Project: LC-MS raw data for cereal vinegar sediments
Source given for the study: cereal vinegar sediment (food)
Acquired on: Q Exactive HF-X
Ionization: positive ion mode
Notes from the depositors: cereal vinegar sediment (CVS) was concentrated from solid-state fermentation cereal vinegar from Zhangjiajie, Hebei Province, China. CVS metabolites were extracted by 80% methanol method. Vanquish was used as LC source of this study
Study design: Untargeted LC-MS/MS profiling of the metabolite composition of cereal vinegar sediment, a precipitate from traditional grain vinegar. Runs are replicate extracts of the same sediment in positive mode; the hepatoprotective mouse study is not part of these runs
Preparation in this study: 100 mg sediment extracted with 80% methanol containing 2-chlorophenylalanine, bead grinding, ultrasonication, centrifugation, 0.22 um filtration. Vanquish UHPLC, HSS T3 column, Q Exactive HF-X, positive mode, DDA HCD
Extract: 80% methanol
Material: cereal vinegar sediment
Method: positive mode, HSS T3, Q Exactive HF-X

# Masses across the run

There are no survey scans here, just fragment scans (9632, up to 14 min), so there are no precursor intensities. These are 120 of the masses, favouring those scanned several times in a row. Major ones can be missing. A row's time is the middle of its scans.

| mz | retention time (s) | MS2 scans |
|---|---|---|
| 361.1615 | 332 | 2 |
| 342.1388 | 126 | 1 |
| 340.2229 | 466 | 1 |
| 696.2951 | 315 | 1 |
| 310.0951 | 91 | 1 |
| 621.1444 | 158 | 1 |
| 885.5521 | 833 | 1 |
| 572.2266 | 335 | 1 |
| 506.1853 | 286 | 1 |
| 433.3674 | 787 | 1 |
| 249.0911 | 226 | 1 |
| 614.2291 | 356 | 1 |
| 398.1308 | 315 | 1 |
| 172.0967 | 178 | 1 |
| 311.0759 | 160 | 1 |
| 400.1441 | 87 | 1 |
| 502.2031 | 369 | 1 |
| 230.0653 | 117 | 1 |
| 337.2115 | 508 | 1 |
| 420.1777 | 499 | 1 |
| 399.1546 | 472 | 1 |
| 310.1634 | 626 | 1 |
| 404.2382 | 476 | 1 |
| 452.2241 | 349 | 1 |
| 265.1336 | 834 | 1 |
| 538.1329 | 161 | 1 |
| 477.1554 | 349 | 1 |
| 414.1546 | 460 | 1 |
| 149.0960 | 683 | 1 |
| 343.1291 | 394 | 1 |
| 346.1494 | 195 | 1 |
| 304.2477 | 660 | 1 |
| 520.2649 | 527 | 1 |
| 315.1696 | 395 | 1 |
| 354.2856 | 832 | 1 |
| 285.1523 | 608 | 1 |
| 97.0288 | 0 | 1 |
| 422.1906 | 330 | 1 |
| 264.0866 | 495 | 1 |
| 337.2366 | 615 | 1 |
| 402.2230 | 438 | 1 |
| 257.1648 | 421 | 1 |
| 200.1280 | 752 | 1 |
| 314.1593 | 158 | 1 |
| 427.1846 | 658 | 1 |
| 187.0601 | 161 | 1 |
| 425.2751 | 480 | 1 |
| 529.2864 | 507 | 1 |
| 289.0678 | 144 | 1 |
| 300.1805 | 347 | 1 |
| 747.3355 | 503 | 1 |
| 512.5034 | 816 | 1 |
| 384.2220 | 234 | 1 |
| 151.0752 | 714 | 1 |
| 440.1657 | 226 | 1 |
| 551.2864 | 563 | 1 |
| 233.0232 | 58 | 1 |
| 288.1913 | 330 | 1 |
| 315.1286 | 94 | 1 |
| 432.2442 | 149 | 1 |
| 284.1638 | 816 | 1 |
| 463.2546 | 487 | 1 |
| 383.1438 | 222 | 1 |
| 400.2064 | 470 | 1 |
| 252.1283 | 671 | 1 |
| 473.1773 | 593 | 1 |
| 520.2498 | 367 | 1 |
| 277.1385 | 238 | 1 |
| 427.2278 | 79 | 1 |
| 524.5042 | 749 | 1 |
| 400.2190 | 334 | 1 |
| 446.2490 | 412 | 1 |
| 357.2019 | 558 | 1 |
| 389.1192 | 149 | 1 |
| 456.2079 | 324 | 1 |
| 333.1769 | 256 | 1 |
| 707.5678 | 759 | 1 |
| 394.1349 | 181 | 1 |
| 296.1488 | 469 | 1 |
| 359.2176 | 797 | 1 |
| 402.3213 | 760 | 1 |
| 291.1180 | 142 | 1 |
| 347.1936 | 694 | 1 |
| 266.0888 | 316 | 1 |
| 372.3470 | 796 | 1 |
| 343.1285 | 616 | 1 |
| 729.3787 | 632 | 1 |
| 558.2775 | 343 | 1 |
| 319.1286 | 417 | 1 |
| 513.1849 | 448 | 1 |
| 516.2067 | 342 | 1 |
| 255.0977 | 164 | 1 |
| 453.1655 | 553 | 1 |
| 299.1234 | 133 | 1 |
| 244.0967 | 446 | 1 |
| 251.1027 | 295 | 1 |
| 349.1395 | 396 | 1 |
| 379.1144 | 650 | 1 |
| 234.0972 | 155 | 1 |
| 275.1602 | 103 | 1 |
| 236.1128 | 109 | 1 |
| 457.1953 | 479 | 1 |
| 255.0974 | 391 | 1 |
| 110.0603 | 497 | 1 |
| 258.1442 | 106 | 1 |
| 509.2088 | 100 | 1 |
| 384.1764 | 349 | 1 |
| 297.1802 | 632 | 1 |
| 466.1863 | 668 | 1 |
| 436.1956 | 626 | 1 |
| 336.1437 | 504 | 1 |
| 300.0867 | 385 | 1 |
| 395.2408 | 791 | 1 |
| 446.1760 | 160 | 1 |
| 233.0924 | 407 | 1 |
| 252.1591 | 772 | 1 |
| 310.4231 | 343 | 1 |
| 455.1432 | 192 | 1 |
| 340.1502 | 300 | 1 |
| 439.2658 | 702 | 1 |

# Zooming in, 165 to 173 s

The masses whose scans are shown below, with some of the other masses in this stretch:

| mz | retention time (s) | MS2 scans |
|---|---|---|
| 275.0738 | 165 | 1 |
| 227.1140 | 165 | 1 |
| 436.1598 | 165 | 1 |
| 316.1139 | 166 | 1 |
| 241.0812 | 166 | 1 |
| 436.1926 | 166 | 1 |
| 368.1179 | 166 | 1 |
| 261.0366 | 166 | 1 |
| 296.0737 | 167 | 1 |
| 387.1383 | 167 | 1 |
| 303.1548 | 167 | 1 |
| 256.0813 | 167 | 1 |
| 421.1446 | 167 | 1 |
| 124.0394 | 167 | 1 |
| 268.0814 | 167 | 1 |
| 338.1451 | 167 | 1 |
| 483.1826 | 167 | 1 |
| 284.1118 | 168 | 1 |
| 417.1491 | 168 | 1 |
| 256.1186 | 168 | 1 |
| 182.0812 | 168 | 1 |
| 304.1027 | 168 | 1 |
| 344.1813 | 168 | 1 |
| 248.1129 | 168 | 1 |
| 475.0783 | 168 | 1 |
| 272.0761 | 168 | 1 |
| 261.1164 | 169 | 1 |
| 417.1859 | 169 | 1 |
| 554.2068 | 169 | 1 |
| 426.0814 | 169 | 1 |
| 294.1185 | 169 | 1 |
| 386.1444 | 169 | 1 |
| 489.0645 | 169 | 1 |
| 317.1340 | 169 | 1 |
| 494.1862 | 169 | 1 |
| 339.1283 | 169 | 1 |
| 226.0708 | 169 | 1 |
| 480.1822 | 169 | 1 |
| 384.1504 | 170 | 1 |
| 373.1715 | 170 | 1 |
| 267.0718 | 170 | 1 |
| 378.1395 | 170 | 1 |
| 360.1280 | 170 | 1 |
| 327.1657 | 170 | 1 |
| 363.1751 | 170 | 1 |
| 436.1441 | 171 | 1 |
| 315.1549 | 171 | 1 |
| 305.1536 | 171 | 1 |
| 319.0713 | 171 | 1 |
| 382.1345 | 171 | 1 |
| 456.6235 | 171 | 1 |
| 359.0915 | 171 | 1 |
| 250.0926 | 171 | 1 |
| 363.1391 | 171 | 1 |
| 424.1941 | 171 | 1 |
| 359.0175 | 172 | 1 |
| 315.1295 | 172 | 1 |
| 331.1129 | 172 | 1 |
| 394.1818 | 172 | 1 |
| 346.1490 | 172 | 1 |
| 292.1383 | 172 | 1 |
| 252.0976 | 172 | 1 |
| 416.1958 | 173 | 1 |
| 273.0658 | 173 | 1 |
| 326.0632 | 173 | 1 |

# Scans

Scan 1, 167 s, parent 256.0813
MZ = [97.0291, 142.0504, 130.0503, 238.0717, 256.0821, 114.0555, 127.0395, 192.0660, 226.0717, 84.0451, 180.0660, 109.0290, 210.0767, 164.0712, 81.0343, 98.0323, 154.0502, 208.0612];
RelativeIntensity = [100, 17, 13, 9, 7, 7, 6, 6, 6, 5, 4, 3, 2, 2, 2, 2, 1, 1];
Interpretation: Composition C11H14NO6+; not identified further. Likely class: Carboxylic acids and derivatives.
Peak formulas, by exact mass:
  m/z 256.0821 precursor
  m/z 238.0717 C11H12NO5+ (H2O lost)
  m/z 226.0717 C10H12NO5+ (CH2O lost)
  m/z 192.0660 C10H10NO3+ (CH2O2 + H2O lost)
  m/z 142.0504 C6H8NO3+ (C5H6O3 lost)
  m/z 130.0503 C5H8NO3+ (C6H6O3 lost)
  m/z 127.0395 C6H7O3+ (C5H7NO3 lost)
  m/z 114.0555 C5H8NO2+ (C6H6O4 lost)
  m/z 97.0291 C5H5O2+ (C6H9NO4 lost)
  m/z 84.0451 C4H6NO+ (C7H8O5 lost)

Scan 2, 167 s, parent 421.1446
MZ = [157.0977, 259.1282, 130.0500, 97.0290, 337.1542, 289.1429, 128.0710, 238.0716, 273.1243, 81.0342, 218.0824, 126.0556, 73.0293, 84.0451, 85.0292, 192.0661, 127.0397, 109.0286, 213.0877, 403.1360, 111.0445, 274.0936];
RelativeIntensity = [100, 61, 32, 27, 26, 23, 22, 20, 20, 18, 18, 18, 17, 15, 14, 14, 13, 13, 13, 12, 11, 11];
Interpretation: Neutral losses: H2O to 403.1360. Small ions: 157.0977 C7H13N2O2+, 130.0500 C5H8NO3+, 128.0710 C6H10NO2+, 127.0397 C6H7O3+, 126.0556 C6H8NO2+, 111.0445 C6H7O2+, 109.0286 C6H5O2+, 97.0290 C5H5O2+, 85.0292 C4H5O2+, 84.0451 C4H6NO+, 81.0342 C5H5O+, 73.0293 C3H5O2+. Commonly read as 84.0451 (glutamate or glutamine fragment), though other structures fit. No formula scored well. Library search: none.

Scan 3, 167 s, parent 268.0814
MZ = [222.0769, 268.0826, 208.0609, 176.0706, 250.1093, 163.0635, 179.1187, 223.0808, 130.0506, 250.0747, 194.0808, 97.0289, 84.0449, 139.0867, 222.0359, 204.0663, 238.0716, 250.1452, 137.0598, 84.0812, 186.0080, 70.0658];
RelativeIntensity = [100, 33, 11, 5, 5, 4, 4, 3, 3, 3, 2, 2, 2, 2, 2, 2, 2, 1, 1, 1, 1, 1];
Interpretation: Composition C12H14NO6+; not identified further.
Peak formulas, by exact mass:
  m/z 268.0826 precursor
  m/z 222.0769 C11H12NO4+ (CH2O2 lost)
  m/z 208.0609 C10H10NO4+ (C2H4O2 lost)
  m/z 176.0706 C10H10NO2+ (C2H4O4 lost)

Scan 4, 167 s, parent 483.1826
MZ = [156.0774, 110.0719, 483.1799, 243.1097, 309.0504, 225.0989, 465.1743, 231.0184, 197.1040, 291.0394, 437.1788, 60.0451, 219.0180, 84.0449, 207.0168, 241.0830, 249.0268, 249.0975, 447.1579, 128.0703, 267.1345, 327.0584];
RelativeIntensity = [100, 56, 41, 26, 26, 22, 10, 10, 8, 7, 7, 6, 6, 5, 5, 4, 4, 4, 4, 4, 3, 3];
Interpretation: Ion C19H27N6O9+, likely [M+H]+ of C19H26N6O9; structure open. Likely class: Polypeptides.
Peak formulas, by exact mass:
  m/z 483.1799 precursor
  m/z 465.1743 C19H25N6O8+ (H2O lost)
  m/z 437.1788 C18H25N6O7+ (CH2O2 lost)
  m/z 249.0975 C10H17O7+
  m/z 249.0268 C9H5N4O5+
  m/z 243.1097 C9H15N4O4+
  m/z 241.0830 C10H13N2O5+
  m/z 225.0989 C9H13N4O3+
  m/z 197.1040 C8H13N4O2+
  m/z 156.0774 C6H10N3O2+
  m/z 110.0719 C5H8N3+
  m/z 84.0449 C4H6NO+
  m/z 60.0451 C2H6NO+

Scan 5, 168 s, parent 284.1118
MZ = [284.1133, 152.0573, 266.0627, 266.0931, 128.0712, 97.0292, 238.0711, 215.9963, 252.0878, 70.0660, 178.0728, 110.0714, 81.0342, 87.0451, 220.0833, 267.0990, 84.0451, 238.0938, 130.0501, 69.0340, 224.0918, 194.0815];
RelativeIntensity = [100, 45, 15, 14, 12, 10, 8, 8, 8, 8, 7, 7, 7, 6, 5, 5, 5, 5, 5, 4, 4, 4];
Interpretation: Neutral losses: CH4O to 252.0878, C2H6O to 238.0711. Small ions: 130.0501 C5H8NO3+, 128.0712 C6H10NO2+, 110.0714 C5H8N3+, 97.0292 C5H5O2+, 84.0451 C4H6NO+, 81.0342 C5H5O+, 69.0340 C4H5O+. Commonly read as 110.0714 (histidine immonium), though other structures fit. No formula scored well. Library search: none.

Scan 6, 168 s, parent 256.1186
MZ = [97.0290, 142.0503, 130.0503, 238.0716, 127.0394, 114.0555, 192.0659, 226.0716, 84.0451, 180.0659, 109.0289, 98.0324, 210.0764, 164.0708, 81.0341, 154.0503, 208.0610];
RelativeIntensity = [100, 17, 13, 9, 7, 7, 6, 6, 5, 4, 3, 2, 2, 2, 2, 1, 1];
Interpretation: Composition C12H18NO5+; not identified further.
Peak formulas, by exact mass:
  m/z 226.0716 C10H12NO5+ (C2H6 lost)
  m/z 192.0659 C10H10NO3+
  m/z 142.0503 C6H8NO3+ (C6H10O2 lost)
  m/z 130.0503 C5H8NO3+ (C7H10O2 lost)
  m/z 127.0394 C6H7O3+ (C6H11NO2 lost)
  m/z 114.0555 C5H8NO2+ (C7H10O3 lost)
  m/z 97.0290 C5H5O2+ (C7H13NO3 lost)
  m/z 84.0451 C4H6NO+ (C8H12O4 lost)

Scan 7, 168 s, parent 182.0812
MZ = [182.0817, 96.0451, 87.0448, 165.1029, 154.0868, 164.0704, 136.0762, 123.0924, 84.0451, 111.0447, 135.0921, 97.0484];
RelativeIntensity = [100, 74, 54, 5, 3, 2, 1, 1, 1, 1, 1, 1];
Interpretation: Composition C9H12NO3+; not identified further.
Peak formulas, by exact mass:
  m/z 182.0817 precursor
  m/z 96.0451 C5H6NO+ (C4H6O2 lost)
  m/z 87.0448 C4H7O2+ (C5H5NO lost)

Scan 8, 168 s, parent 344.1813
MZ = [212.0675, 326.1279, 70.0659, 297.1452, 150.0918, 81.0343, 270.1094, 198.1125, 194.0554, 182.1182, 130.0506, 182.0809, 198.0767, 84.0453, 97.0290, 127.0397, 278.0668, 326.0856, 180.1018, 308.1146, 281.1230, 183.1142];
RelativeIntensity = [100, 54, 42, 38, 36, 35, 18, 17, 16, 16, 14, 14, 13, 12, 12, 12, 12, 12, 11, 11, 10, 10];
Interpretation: Ion C15H26N3O6+, likely [M+H]+ of C15H25N3O6; structure open.
Peak formulas, by exact mass:
  m/z 297.1452 C14H21N2O5+ (CH5NO lost)
  m/z 270.1094 C11H16N3O5+ (C4H10O lost)
  m/z 212.0675 C8H10N3O4+ (C7H16O2 lost)
  m/z 198.1125 C10H16NO3+ (C5H10N2O3 lost)
  m/z 198.0767 C9H12NO4+ (C6H14N2O2 lost)
  m/z 183.1142 C9H15N2O2+ (C6H11NO4 lost)
  m/z 182.1182 C10H16NO2+ (C5H10N2O4 lost)
  m/z 180.1018 C10H14NO2+ (C5H12N2O4 lost)
  m/z 150.0918 C9H12NO+ (C6H14N2O5 lost)
  m/z 130.0506 C5H8NO3+
  m/z 127.0397 C6H7O3+
  m/z 97.0290 C5H5O2+
  m/z 84.0453 C4H6NO+
  m/z 81.0343 C5H5O+
  m/z 70.0659 C4H8N+

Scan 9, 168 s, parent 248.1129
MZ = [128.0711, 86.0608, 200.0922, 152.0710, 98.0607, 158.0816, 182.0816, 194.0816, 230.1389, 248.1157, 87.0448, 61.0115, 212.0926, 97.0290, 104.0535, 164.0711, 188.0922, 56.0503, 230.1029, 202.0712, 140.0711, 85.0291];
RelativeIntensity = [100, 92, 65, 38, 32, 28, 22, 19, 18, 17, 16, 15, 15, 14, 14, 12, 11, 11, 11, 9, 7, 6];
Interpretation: Composition C10H18NO6+; not identified further.
Peak formulas, by exact mass:
  m/z 248.1157 precursor
  m/z 230.1029 C10H16NO5+ (H2O lost)
  m/z 212.0926 C10H14NO4+ (2 H2O lost)
  m/z 202.0712 C8H12NO5+ (C2H6O lost)
  m/z 200.0922 C9H14NO4+ (CH4O2 lost)
  m/z 194.0816 C10H12NO3+ (3 H2O lost)
  m/z 188.0922 C8H14NO4+ (C2H4O2 lost)
  m/z 182.0816 C9H12NO3+
  m/z 164.0711 C9H10NO2+
  m/z 158.0816 C7H12NO3+ (C3H6O3 lost)
  m/z 152.0710 C8H10NO2+
  m/z 140.0711 C7H10NO2+ (C3H8O4 lost)
  m/z 128.0711 C6H10NO2+ (C4H8O4 lost)
  m/z 98.0607 C5H8NO+ (C5H10O5 lost)
  m/z 97.0290 C5H5O2+ (C5H13NO4 lost)
  m/z 87.0448 C4H7O2+ (C6H11NO4 lost)
  m/z 86.0608 C4H8NO+ (C6H10O5 lost)
  m/z 85.0291 C4H5O2+ (C6H13NO4 lost)
  m/z 56.0503 C3H6N+ (C7H12O6 lost)

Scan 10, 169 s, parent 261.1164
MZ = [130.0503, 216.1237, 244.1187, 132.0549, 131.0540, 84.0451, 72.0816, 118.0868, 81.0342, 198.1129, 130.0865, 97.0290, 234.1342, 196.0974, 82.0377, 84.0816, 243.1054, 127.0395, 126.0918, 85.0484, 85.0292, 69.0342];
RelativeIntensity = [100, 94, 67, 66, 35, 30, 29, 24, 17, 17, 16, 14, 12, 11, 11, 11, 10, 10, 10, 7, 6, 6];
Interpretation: Small ions: 127.0395 C6H7O3+, 97.0290 C5H5O2+, 85.0292 C4H5O2+, 81.0342 C5H5O+, 69.0342 C4H5O+. No formula scored well. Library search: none.

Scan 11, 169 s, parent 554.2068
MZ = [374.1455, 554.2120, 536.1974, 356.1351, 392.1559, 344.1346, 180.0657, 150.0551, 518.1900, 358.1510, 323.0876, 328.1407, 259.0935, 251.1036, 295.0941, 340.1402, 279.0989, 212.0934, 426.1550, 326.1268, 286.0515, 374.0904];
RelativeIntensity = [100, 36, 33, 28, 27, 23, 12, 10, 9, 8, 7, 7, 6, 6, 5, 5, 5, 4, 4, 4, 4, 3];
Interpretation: Level 4: C25H25F2N9O4 | [M+H]+.
Peak formulas, by exact mass:
  m/z 554.2120 precursor
  m/z 536.1974 C25H24F2N9O3+ (H2O lost)
  m/z 518.1900 C25H22F2N9O2+ (2 H2O lost)
  m/z 150.0551 C8H8NO2+

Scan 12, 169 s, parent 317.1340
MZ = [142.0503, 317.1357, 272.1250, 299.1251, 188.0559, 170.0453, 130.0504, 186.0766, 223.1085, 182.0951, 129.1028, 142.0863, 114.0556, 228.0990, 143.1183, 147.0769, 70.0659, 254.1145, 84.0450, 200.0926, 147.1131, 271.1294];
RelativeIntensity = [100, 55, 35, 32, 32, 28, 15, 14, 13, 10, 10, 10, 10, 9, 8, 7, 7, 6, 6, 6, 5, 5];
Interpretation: Ion C13H21N2O7+, likely [M+H]+ of C13H20N2O7; structure open.
Peak formulas, by exact mass:
  m/z 317.1357 precursor
  m/z 299.1251 C13H19N2O6+ (H2O lost)
  m/z 271.1294 C12H19N2O5+ (CH2O2 lost)
  m/z 223.1085 C11H15N2O3+ (C2H6O4 lost)
  m/z 200.0926 C9H14NO4+ (C4H7NO3 lost)
  m/z 188.0559 C7H10NO5+ (C6H11NO2 lost)
  m/z 186.0766 C8H12NO4+ (C5H9NO3 lost)
  m/z 182.0951 C10H14O3+•
  m/z 170.0453 C7H8NO4+ (C6H13NO3 lost)
  m/z 147.1131 C6H15N2O2+ (C7H6O5 lost)
  m/z 147.0769 C5H11N2O3+ (C8H10O4 lost)
  m/z 143.1183 C7H15N2O+ (C6H6O6 lost)
  m/z 142.0863 C7H12NO2+ (C6H9NO5 lost)
  m/z 142.0503 C6H8NO3+ (C7H13NO4 lost)
  m/z 130.0504 C5H8NO3+ (C8H13NO4 lost)
  m/z 129.1028 C6H13N2O+ (C7H8O6 lost)
  m/z 114.0556 C5H8NO2+
  m/z 84.0450 C4H6NO+
  m/z 70.0659 C4H8N+

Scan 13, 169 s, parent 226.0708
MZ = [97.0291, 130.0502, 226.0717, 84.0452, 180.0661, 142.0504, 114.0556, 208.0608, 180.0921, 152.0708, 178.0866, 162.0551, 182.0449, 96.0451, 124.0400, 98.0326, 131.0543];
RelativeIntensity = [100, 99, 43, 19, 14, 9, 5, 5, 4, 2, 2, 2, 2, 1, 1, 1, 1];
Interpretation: Composition C10H12NO5+; not identified further. Likely class: Carboxylic acids and derivatives.
Peak formulas, by exact mass:
  m/z 226.0717 precursor
  m/z 208.0608 C10H10NO4+ (H2O lost)
  m/z 180.0661 C9H10NO3+ (CH2O2 lost)
  m/z 142.0504 C6H8NO3+ (C4H4O2 lost)
  m/z 130.0502 C5H8NO3+ (C5H4O2 lost)
  m/z 114.0556 C5H8NO2+ (C5H4O3 lost)
  m/z 97.0291 C5H5O2+ (C5H7NO3 lost)
  m/z 84.0452 C4H6NO+ (C6H6O4 lost)

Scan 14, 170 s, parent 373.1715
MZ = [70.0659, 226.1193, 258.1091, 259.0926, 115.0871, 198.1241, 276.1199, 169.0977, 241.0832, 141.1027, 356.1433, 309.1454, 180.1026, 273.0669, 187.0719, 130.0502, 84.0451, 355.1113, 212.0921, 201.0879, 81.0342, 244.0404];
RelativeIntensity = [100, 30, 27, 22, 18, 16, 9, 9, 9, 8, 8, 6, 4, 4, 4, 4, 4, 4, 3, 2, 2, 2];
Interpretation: [M+H]+ of C15H24N4O7; a weak lead is Pro-Gln-Glu, NC(=O)CCC(NC(=O)C1CCCN1)C(=O)NC(CCC(=O)O)C(=O)O or something close to it.
Peak formulas, by exact mass:
  m/z 276.1199 C10H18N3O6+ (C5H7NO lost)
  m/z 258.1091 C10H16N3O5+ (C5H9NO2 lost)
  m/z 241.0832 C10H13N2O5+ (C5H12N2O2 lost)
  m/z 226.1193 C10H16N3O3+ (C5H9NO4 lost)
  m/z 198.1241 C9H16N3O2+ (C6H9NO5 lost)
  m/z 180.1026 C10H14NO2+ (C5H11N3O5 lost)
  m/z 169.0977 C8H13N2O2+
  m/z 141.1027 C7H13N2O+
  m/z 115.0871 C5H11N2O+
  m/z 70.0659 C4H8N+

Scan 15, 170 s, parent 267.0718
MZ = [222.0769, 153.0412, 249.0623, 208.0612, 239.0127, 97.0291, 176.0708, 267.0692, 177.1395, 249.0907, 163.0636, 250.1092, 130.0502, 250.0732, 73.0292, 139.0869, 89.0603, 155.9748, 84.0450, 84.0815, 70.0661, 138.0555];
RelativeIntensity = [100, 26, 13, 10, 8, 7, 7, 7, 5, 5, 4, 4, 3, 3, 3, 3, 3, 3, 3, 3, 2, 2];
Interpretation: Tentative composition C10H11N4O5+.

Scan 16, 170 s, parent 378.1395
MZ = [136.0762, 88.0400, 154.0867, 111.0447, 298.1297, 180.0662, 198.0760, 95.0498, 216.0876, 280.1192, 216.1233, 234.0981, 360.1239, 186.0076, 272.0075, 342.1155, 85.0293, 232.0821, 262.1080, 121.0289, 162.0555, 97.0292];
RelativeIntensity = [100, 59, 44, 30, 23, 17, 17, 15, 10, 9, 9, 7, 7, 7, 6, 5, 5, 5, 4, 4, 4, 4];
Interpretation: Composition C15H24NO10+; not identified further.
Peak formulas, by exact mass:
  m/z 298.1297 C14H20NO6+ (CH4O4 lost)
  m/z 280.1192 C14H18NO5+
  m/z 262.1080 C14H16NO4+
  m/z 234.0981 C9H16NO6+ (C6H8O4 lost)
  m/z 232.0821 C9H14NO6+ (C6H10O4 lost)
  m/z 216.1233 C10H18NO4+ (C5H6O6 lost)
  m/z 216.0876 C9H14NO5+ (C6H10O5 lost)
  m/z 180.0662 C9H10NO3+ (C6H14O7 lost)
  m/z 162.0555 C9H8NO2+
  m/z 154.0867 C8H12NO2+
  m/z 136.0762 C8H10NO+
  m/z 121.0289 C7H5O2+
  m/z 111.0447 C6H7O2+
  m/z 97.0292 C5H5O2+
  m/z 95.0498 C6H7O+
  m/z 88.0400 C3H6NO2+
  m/z 85.0293 C4H5O2+

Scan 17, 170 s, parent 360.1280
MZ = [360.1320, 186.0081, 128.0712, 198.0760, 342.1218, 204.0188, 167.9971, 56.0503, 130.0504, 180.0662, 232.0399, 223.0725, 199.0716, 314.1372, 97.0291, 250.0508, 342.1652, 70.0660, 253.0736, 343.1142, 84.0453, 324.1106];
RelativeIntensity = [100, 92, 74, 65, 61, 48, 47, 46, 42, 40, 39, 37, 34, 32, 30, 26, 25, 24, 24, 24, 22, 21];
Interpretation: Tentative composition C15H22NO9+. This ion alone may not settle the call.

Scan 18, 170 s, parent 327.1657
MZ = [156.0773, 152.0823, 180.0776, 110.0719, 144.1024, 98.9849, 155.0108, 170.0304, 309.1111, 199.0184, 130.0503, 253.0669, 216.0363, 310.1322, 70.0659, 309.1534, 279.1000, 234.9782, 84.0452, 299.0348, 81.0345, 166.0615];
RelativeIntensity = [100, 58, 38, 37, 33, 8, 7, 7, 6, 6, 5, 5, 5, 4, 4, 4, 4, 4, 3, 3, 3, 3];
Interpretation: Tentative composition C14H23N4O5+.
Peak formulas, by exact mass:
  m/z 180.0776 C8H10N3O2+ (C6H13NO3 lost)
  m/z 156.0773 C6H10N3O2+ (C8H13NO3 lost)
  m/z 152.0823 C7H10N3O+ (C7H13NO4 lost)
  m/z 144.1024 C7H14NO2+ (C7H9N3O3 lost)
  m/z 130.0503 C5H8NO3+ (C9H15N3O2 lost)
  m/z 110.0719 C5H8N3+
  m/z 70.0659 C4H8N+

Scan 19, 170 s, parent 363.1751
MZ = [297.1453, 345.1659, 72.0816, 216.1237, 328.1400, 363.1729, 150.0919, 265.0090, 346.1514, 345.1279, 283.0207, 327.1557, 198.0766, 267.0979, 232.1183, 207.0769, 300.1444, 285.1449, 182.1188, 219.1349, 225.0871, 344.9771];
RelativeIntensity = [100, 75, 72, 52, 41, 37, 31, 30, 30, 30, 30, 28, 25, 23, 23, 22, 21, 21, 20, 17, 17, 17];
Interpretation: Neutral losses: NH3 to 346.1514, H2O to 345.1659, H2O + NH3 to 328.1400, 2 H2O to 327.1557. Small ions: 150.0919 C9H12NO+, 72.0816 C4H10N+. No formula scored well. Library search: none.

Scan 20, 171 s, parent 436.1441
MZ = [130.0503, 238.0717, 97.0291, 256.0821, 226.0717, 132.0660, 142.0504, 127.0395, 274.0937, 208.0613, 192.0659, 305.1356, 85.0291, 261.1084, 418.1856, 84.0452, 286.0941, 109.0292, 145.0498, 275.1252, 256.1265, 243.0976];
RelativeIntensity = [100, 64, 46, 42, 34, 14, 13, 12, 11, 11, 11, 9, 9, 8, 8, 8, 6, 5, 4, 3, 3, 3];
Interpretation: Composition C17H26NO12+; not identified further.
Peak formulas, by exact mass:
  m/z 286.0941 C12H16NO7+ (C5H10O5 lost)
  m/z 274.0937 C11H16NO7+ (C6H10O5 lost)
  m/z 256.0821 C11H14NO6+ (C6H12O6 lost)
  m/z 238.0717 C11H12NO5+ (C6H14O7 lost)
  m/z 226.0717 C10H12NO5+
  m/z 208.0613 C10H10NO4+
  m/z 192.0659 C10H10NO3+
  m/z 142.0504 C6H8NO3+
  m/z 132.0660 C5H10NO3+
  m/z 130.0503 C5H8NO3+
  m/z 127.0395 C6H7O3+
  m/z 109.0292 C6H5O2+
  m/z 97.0291 C5H5O2+
  m/z 85.0291 C4H5O2+
  m/z 84.0452 C4H6NO+

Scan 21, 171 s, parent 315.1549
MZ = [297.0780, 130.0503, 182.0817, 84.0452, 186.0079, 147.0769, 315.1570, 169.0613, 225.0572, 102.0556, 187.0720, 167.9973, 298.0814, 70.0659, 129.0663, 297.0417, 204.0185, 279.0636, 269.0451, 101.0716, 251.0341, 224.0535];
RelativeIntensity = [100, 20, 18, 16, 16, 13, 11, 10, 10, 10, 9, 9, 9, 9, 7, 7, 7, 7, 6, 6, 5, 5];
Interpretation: Tentative composition C14H23N2O6+.

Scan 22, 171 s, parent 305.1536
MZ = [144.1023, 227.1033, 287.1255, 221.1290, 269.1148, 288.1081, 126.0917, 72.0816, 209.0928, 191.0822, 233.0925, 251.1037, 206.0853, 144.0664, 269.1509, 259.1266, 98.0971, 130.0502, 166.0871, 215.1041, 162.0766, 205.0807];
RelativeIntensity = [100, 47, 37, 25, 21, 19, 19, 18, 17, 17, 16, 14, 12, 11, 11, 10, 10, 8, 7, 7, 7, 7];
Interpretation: Small ions: 162.0766 C6H12NO4+, 144.1023 C7H14NO2+, 144.0664 C6H10NO3+, 130.0502 C5H8NO3+, 126.0917 C7H12NO+, 98.0971 C6H12N+, 72.0816 C4H10N+. No formula scored well. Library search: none.

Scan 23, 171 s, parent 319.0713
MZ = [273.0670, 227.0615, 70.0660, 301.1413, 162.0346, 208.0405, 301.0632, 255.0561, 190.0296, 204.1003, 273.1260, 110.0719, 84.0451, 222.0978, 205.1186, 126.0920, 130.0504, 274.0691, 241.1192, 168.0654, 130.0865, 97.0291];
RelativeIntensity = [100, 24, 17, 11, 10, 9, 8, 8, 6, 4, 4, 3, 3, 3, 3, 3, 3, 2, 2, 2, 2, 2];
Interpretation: Formula C18H10N2O4 ([M+H]+), rings plus double bonds: 15. No structure assigned.
Peak formulas, by exact mass:
  m/z 273.0670 C17H9N2O2+ (CH2O2 lost)

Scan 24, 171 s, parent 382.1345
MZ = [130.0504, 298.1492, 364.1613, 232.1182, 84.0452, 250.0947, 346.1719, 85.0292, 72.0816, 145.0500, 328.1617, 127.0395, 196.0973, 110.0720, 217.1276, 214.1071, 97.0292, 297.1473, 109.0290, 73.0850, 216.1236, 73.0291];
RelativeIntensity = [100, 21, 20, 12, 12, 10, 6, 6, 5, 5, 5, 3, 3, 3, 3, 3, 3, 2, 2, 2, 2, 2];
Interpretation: Neutral losses: C5H8O4 to 250.0947. Small ions: 145.0500 C6H9O4+, 130.0504 C5H8NO3+, 85.0292 C4H5O2+, 84.0452 C4H6NO+, 72.0816 C4H10N+. Candidate ion formulas, none certain: C15H28NO6S2+ 0.11. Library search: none.

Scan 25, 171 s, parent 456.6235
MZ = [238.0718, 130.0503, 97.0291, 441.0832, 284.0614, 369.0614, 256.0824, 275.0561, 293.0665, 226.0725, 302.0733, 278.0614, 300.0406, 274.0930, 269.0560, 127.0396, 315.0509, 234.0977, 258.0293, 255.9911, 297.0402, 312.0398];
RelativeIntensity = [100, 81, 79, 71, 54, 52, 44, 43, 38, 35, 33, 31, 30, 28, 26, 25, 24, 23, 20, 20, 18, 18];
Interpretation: Small ions: 130.0503 C5H8NO3+, 127.0396 C6H7O3+, 97.0291 C5H5O2+. No formula scored well. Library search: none.

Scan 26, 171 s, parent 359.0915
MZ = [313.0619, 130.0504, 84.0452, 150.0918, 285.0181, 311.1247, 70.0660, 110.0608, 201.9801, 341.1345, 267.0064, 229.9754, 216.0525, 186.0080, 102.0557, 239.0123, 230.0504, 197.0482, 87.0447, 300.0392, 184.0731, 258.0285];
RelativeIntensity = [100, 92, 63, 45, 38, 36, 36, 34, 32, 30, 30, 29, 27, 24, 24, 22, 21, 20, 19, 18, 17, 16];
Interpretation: Neutral losses: C5H7NO3 to 230.0504. Small ions: 150.0918 C9H12NO+, 130.0504 C5H8NO3+, 110.0608 C6H8NO+, 102.0557 C4H8NO2+, 87.0447 C4H7O2+, 84.0452 C4H6NO+, 70.0660 C4H8N+. Commonly read as 84.0452 (glutamate or glutamine fragment), 70.0660 (proline immonium), though other structures fit. No formula scored well. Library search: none.

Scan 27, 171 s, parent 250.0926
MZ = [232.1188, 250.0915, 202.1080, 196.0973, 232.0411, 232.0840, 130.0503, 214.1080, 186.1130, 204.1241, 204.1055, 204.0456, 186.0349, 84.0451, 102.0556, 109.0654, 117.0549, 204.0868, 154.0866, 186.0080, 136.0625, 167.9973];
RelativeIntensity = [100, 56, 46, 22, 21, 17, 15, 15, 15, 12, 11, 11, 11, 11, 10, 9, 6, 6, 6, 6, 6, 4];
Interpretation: Neutral losses: H2O to 232.0840. Small ions: 136.0625 C5H6N5+, 130.0503 C5H8NO3+, 117.0549 C5H9O3+, 102.0556 C4H8NO2+, 84.0451 C4H6NO+. No formula scored well. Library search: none.

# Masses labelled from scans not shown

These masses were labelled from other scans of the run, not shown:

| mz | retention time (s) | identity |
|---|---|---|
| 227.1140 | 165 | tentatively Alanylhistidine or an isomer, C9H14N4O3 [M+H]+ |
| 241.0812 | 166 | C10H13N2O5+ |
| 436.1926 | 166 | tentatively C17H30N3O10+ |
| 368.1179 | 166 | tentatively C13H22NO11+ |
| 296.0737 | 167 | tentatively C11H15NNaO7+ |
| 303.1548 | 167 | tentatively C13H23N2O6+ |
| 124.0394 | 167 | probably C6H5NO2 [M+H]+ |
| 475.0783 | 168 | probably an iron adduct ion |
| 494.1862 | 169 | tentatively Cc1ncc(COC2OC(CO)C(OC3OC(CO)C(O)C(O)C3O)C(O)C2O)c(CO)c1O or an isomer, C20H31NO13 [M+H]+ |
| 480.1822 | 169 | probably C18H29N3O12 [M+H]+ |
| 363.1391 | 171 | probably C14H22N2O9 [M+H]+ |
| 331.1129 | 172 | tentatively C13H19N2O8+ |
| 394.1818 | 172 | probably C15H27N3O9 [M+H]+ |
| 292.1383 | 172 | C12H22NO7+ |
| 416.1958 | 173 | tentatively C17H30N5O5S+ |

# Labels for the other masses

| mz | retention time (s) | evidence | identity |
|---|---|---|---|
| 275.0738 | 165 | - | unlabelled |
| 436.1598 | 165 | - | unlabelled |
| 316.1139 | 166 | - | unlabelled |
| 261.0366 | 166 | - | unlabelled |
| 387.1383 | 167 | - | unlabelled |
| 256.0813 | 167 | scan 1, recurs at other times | C11H14NO6+ (perhaps background, or a peak's tail) |
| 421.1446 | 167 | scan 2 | unlabelled |
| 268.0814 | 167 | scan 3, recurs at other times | C12H14NO6+ (perhaps background, or a peak's tail) |
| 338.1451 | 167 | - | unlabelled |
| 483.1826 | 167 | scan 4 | probably C19H26N6O9 [M+H]+ |
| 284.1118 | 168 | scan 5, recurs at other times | unlabelled (perhaps background, or a peak's tail) |
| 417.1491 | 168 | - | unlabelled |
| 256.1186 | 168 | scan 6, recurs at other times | C12H18NO5+ (perhaps background, or a peak's tail) |
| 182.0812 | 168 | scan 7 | C9H12NO3+ |
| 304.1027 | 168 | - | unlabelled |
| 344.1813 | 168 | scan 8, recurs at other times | probably C15H25N3O6 [M+H]+ (perhaps background, or a peak's tail) |
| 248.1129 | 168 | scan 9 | C10H18NO6+ |
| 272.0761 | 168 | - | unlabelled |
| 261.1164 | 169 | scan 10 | unlabelled |
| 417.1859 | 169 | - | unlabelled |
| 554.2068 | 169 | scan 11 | probably C25H25F2N9O4 [M+H]+ |
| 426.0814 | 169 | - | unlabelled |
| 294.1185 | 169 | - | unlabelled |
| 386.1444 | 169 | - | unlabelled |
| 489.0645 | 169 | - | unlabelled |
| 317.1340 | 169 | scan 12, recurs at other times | probably C13H20N2O7 [M+H]+ (perhaps background, or a peak's tail) |
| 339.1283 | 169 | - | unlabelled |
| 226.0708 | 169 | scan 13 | C10H12NO5+ |
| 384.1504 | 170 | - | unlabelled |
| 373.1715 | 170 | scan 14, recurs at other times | tentatively Pro-Gln-Glu or an isomer, C15H24N4O7 [M+H]+ (perhaps background, or a peak's tail) |
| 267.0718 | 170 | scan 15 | tentatively C10H11N4O5+ |
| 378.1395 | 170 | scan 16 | C15H24NO10+ |
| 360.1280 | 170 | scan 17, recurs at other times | tentatively C15H22NO9+ (perhaps background, or a peak's tail) |
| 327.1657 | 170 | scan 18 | tentatively C14H23N4O5+ |
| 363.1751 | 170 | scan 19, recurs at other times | unlabelled (perhaps background, or a peak's tail) |
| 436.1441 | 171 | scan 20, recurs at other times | C17H26NO12+ (perhaps background, or a peak's tail) |
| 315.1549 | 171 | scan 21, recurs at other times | tentatively C14H23N2O6+ (perhaps background, or a peak's tail) |
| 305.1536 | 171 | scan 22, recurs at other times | unlabelled (perhaps background, or a peak's tail) |
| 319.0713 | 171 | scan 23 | probably C18H10N2O4 [M+H]+ |
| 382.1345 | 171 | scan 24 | unlabelled |
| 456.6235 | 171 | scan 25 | unlabelled |
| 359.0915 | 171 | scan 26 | unlabelled |
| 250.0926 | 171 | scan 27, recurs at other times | unlabelled (perhaps background, or a peak's tail) |
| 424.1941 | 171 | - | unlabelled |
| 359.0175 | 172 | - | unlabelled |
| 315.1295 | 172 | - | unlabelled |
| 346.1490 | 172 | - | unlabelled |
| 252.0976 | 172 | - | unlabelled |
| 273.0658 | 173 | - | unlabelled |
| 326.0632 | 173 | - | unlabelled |